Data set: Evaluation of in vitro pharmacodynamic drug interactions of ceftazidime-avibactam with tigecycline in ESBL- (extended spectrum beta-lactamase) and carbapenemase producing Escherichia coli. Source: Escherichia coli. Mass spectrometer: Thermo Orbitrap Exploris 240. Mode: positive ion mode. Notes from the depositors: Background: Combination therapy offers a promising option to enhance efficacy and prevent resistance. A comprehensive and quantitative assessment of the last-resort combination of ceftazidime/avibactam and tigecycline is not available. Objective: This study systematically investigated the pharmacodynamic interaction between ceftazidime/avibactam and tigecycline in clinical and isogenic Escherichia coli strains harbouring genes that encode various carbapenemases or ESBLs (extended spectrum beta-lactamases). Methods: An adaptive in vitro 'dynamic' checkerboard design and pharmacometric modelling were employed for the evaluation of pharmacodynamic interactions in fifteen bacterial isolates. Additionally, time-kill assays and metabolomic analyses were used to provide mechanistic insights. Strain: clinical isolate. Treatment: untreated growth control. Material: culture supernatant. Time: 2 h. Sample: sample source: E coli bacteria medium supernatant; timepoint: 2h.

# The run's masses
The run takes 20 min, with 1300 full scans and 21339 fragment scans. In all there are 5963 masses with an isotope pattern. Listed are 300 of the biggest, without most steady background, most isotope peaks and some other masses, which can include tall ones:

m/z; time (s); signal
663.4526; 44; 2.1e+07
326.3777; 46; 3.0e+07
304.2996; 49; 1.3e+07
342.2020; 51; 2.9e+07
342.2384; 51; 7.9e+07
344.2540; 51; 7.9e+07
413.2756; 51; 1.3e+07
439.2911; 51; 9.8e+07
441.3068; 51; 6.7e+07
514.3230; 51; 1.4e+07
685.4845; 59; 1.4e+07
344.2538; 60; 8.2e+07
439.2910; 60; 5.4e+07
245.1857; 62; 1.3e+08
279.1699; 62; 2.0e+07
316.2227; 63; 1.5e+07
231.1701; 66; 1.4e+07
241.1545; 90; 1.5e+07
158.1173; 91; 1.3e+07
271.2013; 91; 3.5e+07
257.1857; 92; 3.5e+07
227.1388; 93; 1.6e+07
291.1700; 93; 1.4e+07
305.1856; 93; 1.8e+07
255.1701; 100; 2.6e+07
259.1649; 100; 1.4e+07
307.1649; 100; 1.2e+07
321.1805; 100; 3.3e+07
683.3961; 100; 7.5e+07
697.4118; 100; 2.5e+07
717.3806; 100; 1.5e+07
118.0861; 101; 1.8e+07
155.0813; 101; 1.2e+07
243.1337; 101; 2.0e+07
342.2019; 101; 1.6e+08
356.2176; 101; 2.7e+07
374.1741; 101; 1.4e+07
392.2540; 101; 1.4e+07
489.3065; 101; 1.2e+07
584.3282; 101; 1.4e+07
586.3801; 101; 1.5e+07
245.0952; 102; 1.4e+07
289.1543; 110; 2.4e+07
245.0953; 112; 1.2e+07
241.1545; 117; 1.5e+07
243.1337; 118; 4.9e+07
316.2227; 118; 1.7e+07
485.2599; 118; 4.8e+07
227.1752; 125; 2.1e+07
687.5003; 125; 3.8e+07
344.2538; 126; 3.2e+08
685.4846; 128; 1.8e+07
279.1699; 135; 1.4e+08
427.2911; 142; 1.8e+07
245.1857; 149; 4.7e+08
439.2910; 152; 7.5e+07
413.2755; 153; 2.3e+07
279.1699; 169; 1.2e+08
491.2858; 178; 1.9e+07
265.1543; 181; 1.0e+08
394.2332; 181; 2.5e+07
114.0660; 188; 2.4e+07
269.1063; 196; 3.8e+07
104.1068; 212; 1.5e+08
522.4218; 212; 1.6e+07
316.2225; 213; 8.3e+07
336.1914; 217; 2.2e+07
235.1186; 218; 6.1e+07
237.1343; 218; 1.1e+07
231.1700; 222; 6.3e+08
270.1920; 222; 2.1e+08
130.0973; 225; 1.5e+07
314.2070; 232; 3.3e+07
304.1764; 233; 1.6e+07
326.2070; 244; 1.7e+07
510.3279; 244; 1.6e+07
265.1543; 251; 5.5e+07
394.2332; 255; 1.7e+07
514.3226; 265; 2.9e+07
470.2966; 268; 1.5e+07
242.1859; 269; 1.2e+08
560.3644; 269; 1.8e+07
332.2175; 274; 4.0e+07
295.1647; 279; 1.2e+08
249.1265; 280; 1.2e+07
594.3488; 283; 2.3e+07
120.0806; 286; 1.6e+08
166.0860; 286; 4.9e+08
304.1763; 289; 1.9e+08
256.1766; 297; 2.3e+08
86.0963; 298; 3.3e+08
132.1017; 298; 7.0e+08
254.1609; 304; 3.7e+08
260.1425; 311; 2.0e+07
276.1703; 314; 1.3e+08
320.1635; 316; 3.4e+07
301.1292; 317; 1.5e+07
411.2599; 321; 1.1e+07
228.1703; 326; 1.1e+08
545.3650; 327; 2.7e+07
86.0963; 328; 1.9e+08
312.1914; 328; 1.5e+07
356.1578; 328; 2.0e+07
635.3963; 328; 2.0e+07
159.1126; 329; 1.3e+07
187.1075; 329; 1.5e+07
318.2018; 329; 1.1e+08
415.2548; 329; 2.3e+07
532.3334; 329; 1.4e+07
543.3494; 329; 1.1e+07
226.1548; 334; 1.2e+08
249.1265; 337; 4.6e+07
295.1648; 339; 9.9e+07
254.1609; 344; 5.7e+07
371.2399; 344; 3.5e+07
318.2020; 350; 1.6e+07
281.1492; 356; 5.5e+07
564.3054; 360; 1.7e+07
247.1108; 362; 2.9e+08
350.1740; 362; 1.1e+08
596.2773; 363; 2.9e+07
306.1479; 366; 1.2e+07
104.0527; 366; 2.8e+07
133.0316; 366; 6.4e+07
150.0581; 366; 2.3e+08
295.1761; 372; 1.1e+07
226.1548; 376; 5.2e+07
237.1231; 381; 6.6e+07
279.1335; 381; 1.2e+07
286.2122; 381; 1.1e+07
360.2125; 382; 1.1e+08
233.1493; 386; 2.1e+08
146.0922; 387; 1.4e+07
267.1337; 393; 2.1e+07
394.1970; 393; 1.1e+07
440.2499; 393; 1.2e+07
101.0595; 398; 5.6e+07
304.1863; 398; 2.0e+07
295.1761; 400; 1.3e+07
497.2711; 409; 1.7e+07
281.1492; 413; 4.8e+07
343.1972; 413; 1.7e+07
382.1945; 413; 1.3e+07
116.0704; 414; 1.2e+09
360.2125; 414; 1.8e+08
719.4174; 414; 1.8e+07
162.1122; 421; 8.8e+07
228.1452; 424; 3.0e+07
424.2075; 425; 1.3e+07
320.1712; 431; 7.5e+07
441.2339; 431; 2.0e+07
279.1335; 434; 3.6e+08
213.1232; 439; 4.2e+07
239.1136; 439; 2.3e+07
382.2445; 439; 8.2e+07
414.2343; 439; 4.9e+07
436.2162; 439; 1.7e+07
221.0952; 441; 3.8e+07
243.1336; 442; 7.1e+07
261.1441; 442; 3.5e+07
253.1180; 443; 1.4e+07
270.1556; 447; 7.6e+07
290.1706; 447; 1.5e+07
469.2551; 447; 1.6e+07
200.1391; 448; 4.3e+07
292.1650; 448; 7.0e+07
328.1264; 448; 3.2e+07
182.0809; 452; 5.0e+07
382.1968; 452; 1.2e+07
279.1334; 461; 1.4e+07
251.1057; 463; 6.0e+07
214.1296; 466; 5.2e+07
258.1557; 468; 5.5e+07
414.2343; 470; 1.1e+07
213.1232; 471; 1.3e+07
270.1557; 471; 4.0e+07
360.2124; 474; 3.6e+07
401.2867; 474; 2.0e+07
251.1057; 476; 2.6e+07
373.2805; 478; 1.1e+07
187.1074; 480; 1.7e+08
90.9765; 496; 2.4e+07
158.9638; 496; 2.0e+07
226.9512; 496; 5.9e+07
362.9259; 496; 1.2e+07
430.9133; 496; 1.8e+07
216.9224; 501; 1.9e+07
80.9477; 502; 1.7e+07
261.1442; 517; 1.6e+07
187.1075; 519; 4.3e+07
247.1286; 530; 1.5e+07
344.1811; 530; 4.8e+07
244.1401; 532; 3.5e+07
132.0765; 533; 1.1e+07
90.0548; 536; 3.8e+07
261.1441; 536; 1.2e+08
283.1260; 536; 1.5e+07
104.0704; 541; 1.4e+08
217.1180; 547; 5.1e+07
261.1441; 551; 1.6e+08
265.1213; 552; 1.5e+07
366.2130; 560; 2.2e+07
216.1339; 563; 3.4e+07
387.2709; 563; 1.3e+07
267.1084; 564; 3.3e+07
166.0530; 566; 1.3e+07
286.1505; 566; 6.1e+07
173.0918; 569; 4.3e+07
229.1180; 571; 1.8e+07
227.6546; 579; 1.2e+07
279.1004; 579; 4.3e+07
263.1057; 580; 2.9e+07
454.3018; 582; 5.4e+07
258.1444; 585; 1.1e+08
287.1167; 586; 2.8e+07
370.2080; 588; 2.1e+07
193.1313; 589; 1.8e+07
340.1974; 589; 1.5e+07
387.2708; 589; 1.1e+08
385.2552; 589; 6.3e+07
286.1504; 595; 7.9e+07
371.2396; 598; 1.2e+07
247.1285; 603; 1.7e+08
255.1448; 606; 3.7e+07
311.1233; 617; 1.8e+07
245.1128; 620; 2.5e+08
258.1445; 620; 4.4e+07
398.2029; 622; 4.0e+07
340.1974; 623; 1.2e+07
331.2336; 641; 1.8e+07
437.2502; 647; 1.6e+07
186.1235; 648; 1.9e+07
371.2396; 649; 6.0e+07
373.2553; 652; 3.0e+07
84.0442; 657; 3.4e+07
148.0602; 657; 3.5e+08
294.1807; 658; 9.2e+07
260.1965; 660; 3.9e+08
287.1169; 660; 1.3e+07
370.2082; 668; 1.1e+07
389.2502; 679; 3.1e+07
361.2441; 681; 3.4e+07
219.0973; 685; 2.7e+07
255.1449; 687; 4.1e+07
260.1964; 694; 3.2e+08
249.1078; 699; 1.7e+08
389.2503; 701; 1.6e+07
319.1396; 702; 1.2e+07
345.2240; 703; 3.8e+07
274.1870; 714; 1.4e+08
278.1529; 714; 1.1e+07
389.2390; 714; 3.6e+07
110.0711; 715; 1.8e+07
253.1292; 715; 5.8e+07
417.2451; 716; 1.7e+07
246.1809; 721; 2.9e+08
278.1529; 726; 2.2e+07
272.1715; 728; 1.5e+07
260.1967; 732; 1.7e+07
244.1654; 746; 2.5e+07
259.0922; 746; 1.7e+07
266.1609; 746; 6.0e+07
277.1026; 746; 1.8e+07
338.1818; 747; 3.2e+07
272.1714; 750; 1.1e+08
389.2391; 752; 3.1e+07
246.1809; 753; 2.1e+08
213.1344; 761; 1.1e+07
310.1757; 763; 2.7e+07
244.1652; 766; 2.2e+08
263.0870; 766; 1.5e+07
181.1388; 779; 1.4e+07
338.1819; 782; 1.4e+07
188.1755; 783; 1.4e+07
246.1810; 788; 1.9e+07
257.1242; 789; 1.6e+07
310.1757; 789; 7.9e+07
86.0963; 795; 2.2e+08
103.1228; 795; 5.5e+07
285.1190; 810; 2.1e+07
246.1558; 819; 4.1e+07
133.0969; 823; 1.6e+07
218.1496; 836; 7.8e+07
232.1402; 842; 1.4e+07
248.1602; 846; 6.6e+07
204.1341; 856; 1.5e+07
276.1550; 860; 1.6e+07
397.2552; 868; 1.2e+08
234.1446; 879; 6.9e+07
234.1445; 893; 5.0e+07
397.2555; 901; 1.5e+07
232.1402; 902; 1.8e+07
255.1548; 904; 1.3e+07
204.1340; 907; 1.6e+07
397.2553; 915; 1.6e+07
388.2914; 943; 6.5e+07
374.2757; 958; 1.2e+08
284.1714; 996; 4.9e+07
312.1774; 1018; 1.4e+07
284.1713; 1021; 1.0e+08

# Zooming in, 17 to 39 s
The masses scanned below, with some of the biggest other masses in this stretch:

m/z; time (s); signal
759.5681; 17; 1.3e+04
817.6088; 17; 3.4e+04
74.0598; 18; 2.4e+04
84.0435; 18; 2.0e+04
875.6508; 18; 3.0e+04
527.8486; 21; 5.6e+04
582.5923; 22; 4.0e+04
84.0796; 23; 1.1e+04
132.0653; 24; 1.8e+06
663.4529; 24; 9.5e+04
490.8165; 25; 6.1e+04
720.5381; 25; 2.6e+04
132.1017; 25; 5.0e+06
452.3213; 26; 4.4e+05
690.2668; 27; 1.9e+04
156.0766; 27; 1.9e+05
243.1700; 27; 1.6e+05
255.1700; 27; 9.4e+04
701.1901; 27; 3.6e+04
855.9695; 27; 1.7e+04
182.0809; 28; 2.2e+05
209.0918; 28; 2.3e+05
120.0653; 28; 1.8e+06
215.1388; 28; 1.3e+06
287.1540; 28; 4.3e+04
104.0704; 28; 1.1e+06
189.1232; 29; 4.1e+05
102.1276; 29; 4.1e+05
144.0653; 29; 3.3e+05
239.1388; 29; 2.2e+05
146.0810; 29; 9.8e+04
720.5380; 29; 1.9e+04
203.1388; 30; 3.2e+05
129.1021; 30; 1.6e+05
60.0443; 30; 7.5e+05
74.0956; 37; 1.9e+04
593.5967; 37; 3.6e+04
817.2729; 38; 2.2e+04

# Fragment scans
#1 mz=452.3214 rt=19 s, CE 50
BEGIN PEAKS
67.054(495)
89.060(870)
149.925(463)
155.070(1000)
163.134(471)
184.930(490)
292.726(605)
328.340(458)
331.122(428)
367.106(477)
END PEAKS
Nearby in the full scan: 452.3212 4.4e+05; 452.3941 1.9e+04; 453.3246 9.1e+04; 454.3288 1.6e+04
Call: Ion formula probably C22H46NO8+. This scan alone may not settle the call.

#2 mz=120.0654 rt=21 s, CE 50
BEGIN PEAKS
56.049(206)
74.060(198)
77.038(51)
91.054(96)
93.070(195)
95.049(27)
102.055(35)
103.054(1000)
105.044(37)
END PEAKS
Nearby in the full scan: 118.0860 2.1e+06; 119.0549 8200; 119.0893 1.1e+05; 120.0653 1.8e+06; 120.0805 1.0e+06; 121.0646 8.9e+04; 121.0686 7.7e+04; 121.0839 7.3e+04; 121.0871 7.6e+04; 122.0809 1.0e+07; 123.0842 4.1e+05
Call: Precursor loses CH2O2 to 74.060, CH2O2 + H2O to 56.049. Peaks explained: 74.060 C3H8NO+, 56.049 C3H6N+. Ion formula C4H10NO3+; adduct and structure open.

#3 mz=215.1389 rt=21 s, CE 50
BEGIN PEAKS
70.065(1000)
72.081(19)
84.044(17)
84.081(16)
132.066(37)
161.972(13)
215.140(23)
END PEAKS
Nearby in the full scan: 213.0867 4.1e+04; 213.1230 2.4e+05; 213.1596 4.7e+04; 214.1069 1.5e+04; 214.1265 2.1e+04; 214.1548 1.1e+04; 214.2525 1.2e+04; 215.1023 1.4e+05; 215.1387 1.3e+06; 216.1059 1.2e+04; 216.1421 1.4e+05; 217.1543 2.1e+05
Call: Likely H-Pro-Val-OH, CC(C)C(NC(=O)C1CCCN1)C(=O)O or a close isomer (C10H18N2O3, [M+H]+). Confidence 0.78. Likely class: Carboxylic acids and derivatives.

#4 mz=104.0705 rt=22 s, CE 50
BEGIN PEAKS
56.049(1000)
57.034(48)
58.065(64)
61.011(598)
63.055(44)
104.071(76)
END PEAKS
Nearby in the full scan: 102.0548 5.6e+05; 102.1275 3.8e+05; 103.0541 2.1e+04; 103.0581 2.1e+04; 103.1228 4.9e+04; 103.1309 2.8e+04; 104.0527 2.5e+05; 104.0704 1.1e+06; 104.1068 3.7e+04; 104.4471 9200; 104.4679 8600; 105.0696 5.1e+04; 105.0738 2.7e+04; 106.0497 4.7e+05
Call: Fragment formulas: 58.065 C3H8N+, 57.034 C3H5O+, 56.049 C3H6N+. Ion C4H10NO2+, likely [M+H]+ of C4H9NO2; structure open. Confidence 0.86.
Possible structures for C4H9NO2 [M+H]+ (probability): (3-aminooxetan-3-yl)methanol, NC1(CO)COC1, p=11%; something else, p=89%

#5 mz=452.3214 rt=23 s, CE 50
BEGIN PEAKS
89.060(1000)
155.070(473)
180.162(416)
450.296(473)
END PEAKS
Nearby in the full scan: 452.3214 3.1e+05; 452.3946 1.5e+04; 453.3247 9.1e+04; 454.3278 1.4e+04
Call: [M+NH4]+ of C22H42O8; best candidate, uncertain: Bis[2-(2-butoxyethoxy)ethyl] hexandioate, CCCCOCCOCCOC(=O)CCCCC(=O)OCCOCCOCCCC. This scan alone may not settle the call. Confidence 0.56.
Possible structures for C22H42O8 [M+NH4]+ (probability): Bis[2-(2-butoxyethoxy)ethyl] hexandioate, CCCCOCCOCCOC(=O)CCCCC(=O)OCCOCCOCCCC, p=56%; CCCCCCCCOCCOCCOCCOCCOC(=O)CCCCC(=O)O, p=4%; bis[2-[2-(2-methylpropoxy)ethoxy]ethyl] hexanedioate, CC(C)COCCOCCOC(=O)CCCCC(=O)OCCOCCOCC(C)C, p=3%; something else, p=37%

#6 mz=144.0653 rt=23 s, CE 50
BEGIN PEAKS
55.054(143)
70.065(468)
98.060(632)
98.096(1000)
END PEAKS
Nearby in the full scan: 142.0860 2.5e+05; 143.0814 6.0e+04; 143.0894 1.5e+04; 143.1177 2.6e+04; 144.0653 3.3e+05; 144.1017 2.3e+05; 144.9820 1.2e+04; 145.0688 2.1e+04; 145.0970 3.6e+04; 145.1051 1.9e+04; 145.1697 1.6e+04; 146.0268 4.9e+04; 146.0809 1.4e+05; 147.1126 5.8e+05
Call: Precursor loses CH2O2 to 98.060, C2H2O3 to 70.065. Fragments: 98.060 C5H8NO+, 70.065 C4H8N+, 55.054 C4H7+. Ion C6H10NO3+, likely [M+H]+ of C6H9NO3; structure open. Confidence 0.86.

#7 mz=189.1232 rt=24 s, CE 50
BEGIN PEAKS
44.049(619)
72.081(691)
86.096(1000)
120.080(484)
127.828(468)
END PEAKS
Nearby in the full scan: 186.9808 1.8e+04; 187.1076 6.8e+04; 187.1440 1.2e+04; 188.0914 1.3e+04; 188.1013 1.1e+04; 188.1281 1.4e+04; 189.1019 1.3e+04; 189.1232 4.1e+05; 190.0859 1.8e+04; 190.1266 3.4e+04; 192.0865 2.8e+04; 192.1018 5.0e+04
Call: Peaks explained: 86.096 C5H12N+, 72.081 C4H10N+, 44.049 C2H6N+. Ion C8H17N2O3+, likely [M+H]+ of C8H16N2O3; structure open. Confidence 0.89. Likely class: Carboxylic acids and derivatives.

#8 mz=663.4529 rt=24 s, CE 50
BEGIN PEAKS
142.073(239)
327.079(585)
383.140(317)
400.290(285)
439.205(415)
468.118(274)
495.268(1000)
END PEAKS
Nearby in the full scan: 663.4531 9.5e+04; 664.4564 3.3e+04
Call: Ion formula C42H64O4P+; adduct and structure open. This scan alone may not settle the call.

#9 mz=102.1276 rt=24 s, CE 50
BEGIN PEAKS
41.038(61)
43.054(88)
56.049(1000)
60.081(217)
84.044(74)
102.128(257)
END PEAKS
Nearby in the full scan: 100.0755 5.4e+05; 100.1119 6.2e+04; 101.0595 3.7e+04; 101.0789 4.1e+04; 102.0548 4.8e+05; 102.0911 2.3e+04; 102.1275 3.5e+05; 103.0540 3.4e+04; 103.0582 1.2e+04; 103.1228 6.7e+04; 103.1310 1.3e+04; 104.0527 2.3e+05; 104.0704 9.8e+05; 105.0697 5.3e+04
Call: Fragment formulas: 60.081 C3H10N+, 43.054 C3H7+. Ion C6H16N+, likely [M+H]+ of C6H15N; structure open. The spectrum may be mixed.

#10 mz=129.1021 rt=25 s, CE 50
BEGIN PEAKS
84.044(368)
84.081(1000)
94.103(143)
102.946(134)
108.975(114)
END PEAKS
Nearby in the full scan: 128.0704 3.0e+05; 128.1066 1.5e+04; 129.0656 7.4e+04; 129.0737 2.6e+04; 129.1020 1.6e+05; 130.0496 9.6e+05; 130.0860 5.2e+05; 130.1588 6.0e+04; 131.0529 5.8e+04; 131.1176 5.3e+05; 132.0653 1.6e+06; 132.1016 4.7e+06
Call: Precursor loses CH3NO to 84.081, C2H7N to 84.044. Peaks explained: 84.081 C5H10N+, 84.044 C4H6NO+. Ion C6H13N2O+, likely [M+H]+ of C6H12N2O; structure open. Confidence 0.83.
Possible structures for C6H12N2O [M+H]+ (probability): NC1CCCCNC1=O, p=18%; something else, p=82%

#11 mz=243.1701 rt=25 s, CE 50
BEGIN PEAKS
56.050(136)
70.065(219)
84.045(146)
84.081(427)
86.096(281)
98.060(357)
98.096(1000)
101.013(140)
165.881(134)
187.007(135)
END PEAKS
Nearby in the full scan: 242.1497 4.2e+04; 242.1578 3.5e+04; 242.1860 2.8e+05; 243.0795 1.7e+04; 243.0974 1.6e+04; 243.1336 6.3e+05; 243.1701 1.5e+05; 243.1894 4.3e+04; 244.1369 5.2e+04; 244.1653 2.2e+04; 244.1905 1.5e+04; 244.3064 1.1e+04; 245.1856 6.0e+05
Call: Fragment formulas: 98.096 C6H12N+, 98.060 C5H8NO+, 84.081 C5H10N+. Ion formula C12H23N2O3+; adduct and structure open. Confidence 0.96.

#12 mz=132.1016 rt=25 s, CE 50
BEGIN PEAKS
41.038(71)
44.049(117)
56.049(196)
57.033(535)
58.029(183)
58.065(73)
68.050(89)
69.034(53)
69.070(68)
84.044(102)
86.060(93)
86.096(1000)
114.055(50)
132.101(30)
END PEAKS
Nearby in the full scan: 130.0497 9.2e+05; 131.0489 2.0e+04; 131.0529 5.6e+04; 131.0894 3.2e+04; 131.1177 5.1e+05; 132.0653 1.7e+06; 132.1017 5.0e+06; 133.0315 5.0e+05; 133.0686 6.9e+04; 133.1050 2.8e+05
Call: Ion formula C6H14NO2+; adduct and structure open. Confidence 1.00. Likely class: Carboxylic acids and derivatives. Possibly formed in the source.

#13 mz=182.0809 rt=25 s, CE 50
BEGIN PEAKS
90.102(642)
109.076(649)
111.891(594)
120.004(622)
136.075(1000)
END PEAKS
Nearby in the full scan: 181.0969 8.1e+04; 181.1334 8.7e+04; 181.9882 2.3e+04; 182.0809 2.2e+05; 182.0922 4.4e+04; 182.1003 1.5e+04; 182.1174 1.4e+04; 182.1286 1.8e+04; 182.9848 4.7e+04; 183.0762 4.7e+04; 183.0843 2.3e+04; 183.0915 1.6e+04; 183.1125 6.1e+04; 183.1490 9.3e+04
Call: Precursor loses CH2O2 to 136.075. Ion C9H12NO3+, likely [M+H]+ of C9H11NO3; structure open. Some main peaks are unassigned, so the spectrum may be mixed.

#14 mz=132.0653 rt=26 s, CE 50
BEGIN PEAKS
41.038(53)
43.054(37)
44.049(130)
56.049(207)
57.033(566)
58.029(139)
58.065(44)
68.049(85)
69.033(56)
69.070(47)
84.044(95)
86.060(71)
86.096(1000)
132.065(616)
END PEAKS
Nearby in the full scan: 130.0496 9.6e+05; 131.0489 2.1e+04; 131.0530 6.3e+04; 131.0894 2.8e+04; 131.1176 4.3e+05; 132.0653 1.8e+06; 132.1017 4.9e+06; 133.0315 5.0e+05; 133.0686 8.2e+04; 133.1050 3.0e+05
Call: Precursor loses C2H5NO2 to 57.033. Fragment formulas: 58.029 C2H4NO+, 57.033 C3H5O+, 56.049 C3H6N+, 44.049 C2H6N+. Ion formula C5H10NO3+; adduct and structure open. Confidence 0.99. Likely class: Carboxylic acids and derivatives. The spectrum may be mixed.

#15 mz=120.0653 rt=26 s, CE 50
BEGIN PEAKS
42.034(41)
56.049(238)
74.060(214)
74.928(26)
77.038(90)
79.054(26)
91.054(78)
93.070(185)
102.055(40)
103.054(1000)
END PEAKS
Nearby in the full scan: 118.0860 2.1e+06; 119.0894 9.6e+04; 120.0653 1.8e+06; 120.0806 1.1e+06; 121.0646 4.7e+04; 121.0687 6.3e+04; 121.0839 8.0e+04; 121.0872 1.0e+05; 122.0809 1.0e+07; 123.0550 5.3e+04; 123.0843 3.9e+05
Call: Precursor loses CH2O2 to 74.060, CH2O2 + H2O to 56.049. Peaks explained: 74.060 C3H8NO+, 56.049 C3H6N+, 42.034 C2H4N+. Ion formula C4H10NO3+; adduct and structure open.

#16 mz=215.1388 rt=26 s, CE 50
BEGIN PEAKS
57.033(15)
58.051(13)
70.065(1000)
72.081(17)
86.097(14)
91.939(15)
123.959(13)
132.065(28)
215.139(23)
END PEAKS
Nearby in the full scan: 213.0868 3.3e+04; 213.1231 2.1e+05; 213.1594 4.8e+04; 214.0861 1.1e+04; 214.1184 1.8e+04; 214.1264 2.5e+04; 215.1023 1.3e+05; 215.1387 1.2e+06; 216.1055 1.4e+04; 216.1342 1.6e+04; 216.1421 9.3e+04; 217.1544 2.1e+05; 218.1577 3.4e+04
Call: Likely H-Pro-Val-OH, CC(C)C(NC(=O)C1CCCN1)C(=O)O or a close isomer (C10H18N2O3, [M+H]+). Confidence 0.77. Likely class: Carboxylic acids and derivatives.

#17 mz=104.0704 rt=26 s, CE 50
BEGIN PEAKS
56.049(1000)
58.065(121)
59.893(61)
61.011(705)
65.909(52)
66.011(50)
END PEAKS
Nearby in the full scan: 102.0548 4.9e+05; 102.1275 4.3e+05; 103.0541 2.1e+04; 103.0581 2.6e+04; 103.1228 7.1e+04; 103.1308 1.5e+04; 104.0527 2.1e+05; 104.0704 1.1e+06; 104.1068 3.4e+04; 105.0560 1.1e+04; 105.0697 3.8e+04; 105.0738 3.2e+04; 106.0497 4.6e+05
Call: Precursor loses CH2O2 to 58.065. Ion C4H10NO2+, likely [M+H]+ of C4H9NO2; structure open. This scan alone may not settle the call. Confidence 0.93.

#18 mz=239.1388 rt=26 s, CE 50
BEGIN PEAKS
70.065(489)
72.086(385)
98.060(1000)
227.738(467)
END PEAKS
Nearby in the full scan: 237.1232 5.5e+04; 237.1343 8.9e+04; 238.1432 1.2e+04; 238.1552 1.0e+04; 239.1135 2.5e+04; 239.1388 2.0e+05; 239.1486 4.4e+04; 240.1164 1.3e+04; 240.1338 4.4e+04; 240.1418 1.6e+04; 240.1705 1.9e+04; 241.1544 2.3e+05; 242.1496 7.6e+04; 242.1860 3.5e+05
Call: Peaks explained: 98.060 C5H8NO+, 70.065 C4H8N+. Ion formula probably C12H19N2O3+. Confidence 0.89.

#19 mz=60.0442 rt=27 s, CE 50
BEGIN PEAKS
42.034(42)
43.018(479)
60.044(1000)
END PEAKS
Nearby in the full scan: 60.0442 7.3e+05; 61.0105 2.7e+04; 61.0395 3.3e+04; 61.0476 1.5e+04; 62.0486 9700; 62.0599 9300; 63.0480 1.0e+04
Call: Precursor loses NH3 to 43.018. Fragments: 43.018 C2H3O+, 42.034 C2H4N+. Ion formula C2H6NO+; adduct and structure open. Confidence 1.00. Likely class: Carboximidic acids and derivatives.

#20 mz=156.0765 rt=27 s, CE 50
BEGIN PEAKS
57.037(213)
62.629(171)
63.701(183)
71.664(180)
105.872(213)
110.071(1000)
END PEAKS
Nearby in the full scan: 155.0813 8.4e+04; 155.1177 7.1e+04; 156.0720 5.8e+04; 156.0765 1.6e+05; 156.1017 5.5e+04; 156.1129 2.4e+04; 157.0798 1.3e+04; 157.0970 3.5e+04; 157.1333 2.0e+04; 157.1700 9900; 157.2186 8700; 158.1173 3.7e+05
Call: Precursor loses CH2O2 to 110.071. Ion C6H10N3O2+, likely [M+H]+ of C6H9N3O2; structure open. Confidence 0.83. The spectrum may be mixed.
Possible structures for C6H9N3O2 [M+H]+ (probability): histidine, NC(Cc1c[nH]cn1)C(=O)O, p=37%; something else, p=63%

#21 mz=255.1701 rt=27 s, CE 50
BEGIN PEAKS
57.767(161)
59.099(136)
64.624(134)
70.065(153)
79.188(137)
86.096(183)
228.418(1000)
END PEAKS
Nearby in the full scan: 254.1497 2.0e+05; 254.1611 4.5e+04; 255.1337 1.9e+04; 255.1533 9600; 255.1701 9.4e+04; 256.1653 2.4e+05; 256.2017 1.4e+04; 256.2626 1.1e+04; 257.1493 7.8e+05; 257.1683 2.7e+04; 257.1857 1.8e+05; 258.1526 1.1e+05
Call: Fragment formulas: 86.096 C5H12N+, 70.065 C4H8N+. Ion formula probably C13H23N2O3+. Some main peaks are unassigned, so the spectrum may be mixed.

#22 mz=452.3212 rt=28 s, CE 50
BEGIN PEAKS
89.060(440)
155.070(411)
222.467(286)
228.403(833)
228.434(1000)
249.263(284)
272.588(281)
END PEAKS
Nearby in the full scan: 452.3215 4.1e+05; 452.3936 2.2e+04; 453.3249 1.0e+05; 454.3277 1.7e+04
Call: Ion formula C22H46NO8+; adduct and structure open. This scan alone may not settle the call. Some main peaks are unassigned, so the spectrum may be mixed.

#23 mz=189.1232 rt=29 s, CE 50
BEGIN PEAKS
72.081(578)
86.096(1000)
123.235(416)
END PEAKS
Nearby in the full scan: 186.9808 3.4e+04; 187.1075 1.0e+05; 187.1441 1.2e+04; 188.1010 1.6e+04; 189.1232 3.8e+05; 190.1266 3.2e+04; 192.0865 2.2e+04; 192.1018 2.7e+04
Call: Fragment formulas: 86.096 C5H12N+, 72.081 C4H10N+. Ion C8H17N2O3+, likely [M+H]+ of C8H16N2O3; structure open. Confidence 0.96. Likely class: Carboxylic acids and derivatives.

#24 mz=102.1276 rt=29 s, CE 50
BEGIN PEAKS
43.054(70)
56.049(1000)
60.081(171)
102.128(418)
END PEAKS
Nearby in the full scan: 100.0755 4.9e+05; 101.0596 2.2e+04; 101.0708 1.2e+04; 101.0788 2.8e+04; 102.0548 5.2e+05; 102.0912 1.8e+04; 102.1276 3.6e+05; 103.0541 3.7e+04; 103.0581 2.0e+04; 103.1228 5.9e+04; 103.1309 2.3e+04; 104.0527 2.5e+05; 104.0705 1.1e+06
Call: Fragment formulas: 60.081 C3H10N+, 43.054 C3H7+. Ion C6H16N+, likely [M+H]+ of C6H15N; structure open. The spectrum may be mixed.

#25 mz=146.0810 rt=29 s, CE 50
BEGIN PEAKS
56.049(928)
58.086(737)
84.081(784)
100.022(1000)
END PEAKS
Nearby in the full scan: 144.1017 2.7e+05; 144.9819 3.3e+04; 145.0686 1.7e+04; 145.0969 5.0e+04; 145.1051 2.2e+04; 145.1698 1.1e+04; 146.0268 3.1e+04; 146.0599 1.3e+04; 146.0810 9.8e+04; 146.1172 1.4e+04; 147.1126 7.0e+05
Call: Peaks explained: 84.081 C5H10N+, 56.049 C3H6N+. Ion C6H12NO3+, likely [M+H]+ of C6H11NO3; structure open.

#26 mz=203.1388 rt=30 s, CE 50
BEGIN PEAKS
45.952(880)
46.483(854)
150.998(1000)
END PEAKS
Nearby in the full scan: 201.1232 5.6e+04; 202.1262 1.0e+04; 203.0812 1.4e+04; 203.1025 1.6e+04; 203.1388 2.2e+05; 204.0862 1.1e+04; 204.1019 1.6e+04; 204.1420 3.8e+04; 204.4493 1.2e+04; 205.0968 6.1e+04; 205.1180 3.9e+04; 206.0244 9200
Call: Ion formula C9H19N2O3+; adduct and structure open. This scan alone may not settle the call. Some main peaks are unassigned, so the spectrum may be mixed.

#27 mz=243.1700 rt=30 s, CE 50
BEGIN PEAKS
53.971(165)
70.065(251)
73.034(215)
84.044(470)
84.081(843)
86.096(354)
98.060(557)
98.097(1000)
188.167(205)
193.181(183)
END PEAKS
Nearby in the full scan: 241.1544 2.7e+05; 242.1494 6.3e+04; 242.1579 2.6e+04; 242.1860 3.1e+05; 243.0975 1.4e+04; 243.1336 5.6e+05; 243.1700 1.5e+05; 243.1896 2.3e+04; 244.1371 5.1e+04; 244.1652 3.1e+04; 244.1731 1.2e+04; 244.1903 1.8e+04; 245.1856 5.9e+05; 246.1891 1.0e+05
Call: Assigned product ions: 98.097 C6H12N+, 98.060 C5H8NO+, 84.081 C5H10N+, 84.044 C4H6NO+. Ion formula C12H23N2O3+; adduct and structure open. Confidence 0.96.

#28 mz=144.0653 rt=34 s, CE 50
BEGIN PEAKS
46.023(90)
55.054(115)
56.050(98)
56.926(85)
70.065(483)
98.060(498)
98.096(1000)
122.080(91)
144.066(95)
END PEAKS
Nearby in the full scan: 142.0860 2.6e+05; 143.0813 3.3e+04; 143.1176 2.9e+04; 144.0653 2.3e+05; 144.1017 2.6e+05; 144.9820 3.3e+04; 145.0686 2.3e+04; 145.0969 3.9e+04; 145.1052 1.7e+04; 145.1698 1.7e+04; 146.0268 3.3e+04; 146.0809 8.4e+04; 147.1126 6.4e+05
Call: Precursor loses CH2O2 to 98.060, C2H2O3 to 70.065. Assigned ions: 98.060 C5H8NO+, 70.065 C4H8N+, 56.050 C3H6N+, 55.054 C4H7+. Ion C6H10NO3+, likely [M+H]+ of C6H9NO3; structure open. Confidence 0.75. The spectrum may be mixed.

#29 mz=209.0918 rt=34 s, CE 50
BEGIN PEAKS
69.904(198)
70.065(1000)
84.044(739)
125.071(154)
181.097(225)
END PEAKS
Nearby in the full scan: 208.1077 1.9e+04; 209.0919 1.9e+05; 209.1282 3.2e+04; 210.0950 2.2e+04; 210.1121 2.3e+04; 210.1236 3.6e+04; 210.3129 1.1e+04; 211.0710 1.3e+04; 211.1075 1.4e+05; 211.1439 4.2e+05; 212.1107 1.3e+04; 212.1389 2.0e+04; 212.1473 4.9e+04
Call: Assigned product ions: 181.097 C9H13N2O2+, 125.071 C6H9N2O+, 84.044 C4H6NO+, 70.065 C4H8N+. Ion formula C10H13N2O3+; adduct and structure open. Confidence 1.00. Likely class: Carboxylic acids and derivatives.
Possible structures (probability): 1,7-diazatricyclo[7.3.0.03,7]dodecane-2,6,8-trione, O=C1C2CCC(=O)N2C(=O)C2CCCN12 as [M+H]+, p=21%; Cyclo(Pro-Glu), O=C(O)CCC1NC(=O)C2CCCN2C1=O as [M+H-H2O]+, p=10%; PyroGlu-Pro, O=C1CCC(C(=O)N2CCCC2C(=O)O)N1 as [M+H-H2O]+, p=6%; something else, p=63%

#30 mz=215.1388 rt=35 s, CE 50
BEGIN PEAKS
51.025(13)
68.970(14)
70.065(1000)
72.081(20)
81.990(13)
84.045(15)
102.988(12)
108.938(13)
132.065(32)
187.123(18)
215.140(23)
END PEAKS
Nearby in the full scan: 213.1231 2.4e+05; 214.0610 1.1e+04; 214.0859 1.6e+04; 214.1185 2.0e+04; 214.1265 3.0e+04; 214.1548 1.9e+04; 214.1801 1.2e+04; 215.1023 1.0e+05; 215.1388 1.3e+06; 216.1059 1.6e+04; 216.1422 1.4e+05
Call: Likely H-Pro-Val-OH, CC(C)C(NC(=O)C1CCCN1)C(=O)O or a close isomer (C10H18N2O3, [M+H]+). Confidence 0.77.

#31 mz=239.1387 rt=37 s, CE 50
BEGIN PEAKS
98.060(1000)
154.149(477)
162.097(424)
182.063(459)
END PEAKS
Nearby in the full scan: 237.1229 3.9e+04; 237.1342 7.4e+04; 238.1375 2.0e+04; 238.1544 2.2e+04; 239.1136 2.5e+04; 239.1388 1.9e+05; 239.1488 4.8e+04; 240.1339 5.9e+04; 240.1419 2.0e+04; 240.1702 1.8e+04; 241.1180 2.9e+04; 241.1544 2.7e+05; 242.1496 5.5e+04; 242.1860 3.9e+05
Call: Ion formula probably C12H19N2O3+. Some main peaks are unassigned, so the spectrum may be mixed.

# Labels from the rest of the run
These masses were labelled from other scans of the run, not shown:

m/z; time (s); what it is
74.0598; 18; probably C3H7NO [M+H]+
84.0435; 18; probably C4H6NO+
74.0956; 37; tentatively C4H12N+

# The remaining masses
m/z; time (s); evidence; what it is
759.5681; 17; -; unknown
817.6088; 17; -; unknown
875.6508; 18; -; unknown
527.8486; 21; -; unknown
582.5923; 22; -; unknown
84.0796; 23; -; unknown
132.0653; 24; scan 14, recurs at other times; C5H10NO3+ (the spectrum may be mixed) (perhaps background, or a peak's tail)
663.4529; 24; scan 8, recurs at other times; probably C42H64O4P+ (perhaps background, or a peak's tail)
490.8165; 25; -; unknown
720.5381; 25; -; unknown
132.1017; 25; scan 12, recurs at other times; C6H14NO2+ (perhaps background, or a peak's tail)
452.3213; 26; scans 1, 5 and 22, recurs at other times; tentatively Bis[2-(2-butoxyethoxy)ethyl] hexandioate, C22H42O8 [M+NH4]+, usually a lab contaminant (perhaps background, or a peak's tail)
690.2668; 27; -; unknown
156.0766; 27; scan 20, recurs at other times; probably C6H9N3O2 [M+H]+ (the spectrum may be mixed) (perhaps background, or a peak's tail)
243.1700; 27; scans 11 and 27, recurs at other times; C12H23N2O3+ (perhaps background, or a peak's tail)
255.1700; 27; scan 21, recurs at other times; tentatively C13H23N2O3+ (the spectrum may be mixed) (perhaps background, or a peak's tail)
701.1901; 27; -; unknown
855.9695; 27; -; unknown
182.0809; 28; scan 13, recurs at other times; probably C9H11NO3 [M+H]+ (the spectrum may be mixed) (perhaps background, or a peak's tail)
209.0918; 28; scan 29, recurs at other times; C10H13N2O3+ (perhaps background, or a peak's tail)
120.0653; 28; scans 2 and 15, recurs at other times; probably C4H10NO3+ (perhaps background, or a peak's tail)
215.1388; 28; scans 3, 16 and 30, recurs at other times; likely H-Pro-Val-OH or an isomer, C10H18N2O3 [M+H]+ (perhaps background, or a peak's tail)
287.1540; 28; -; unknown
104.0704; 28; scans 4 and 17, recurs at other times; probably C4H9NO2 [M+H]+ (perhaps background, or a peak's tail)
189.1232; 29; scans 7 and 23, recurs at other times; probably C8H16N2O3 [M+H]+ (perhaps background, or a peak's tail)
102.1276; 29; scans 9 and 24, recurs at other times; probably C6H15N [M+H]+ (the spectrum may be mixed) (perhaps background, or a peak's tail)
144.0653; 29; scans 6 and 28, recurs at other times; probably C6H9NO3 [M+H]+ (perhaps background, or a peak's tail)
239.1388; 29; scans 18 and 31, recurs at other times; tentatively C12H19N2O3+ (perhaps background, or a peak's tail)
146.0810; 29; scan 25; probably C6H11NO3 [M+H]+
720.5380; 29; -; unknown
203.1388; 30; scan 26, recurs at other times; probably C9H19N2O3+ (the spectrum may be mixed) (perhaps background, or a peak's tail)
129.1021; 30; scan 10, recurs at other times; probably C6H12N2O [M+H]+ (perhaps background, or a peak's tail)
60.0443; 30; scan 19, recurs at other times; C2H6NO+ (perhaps background, or a peak's tail)
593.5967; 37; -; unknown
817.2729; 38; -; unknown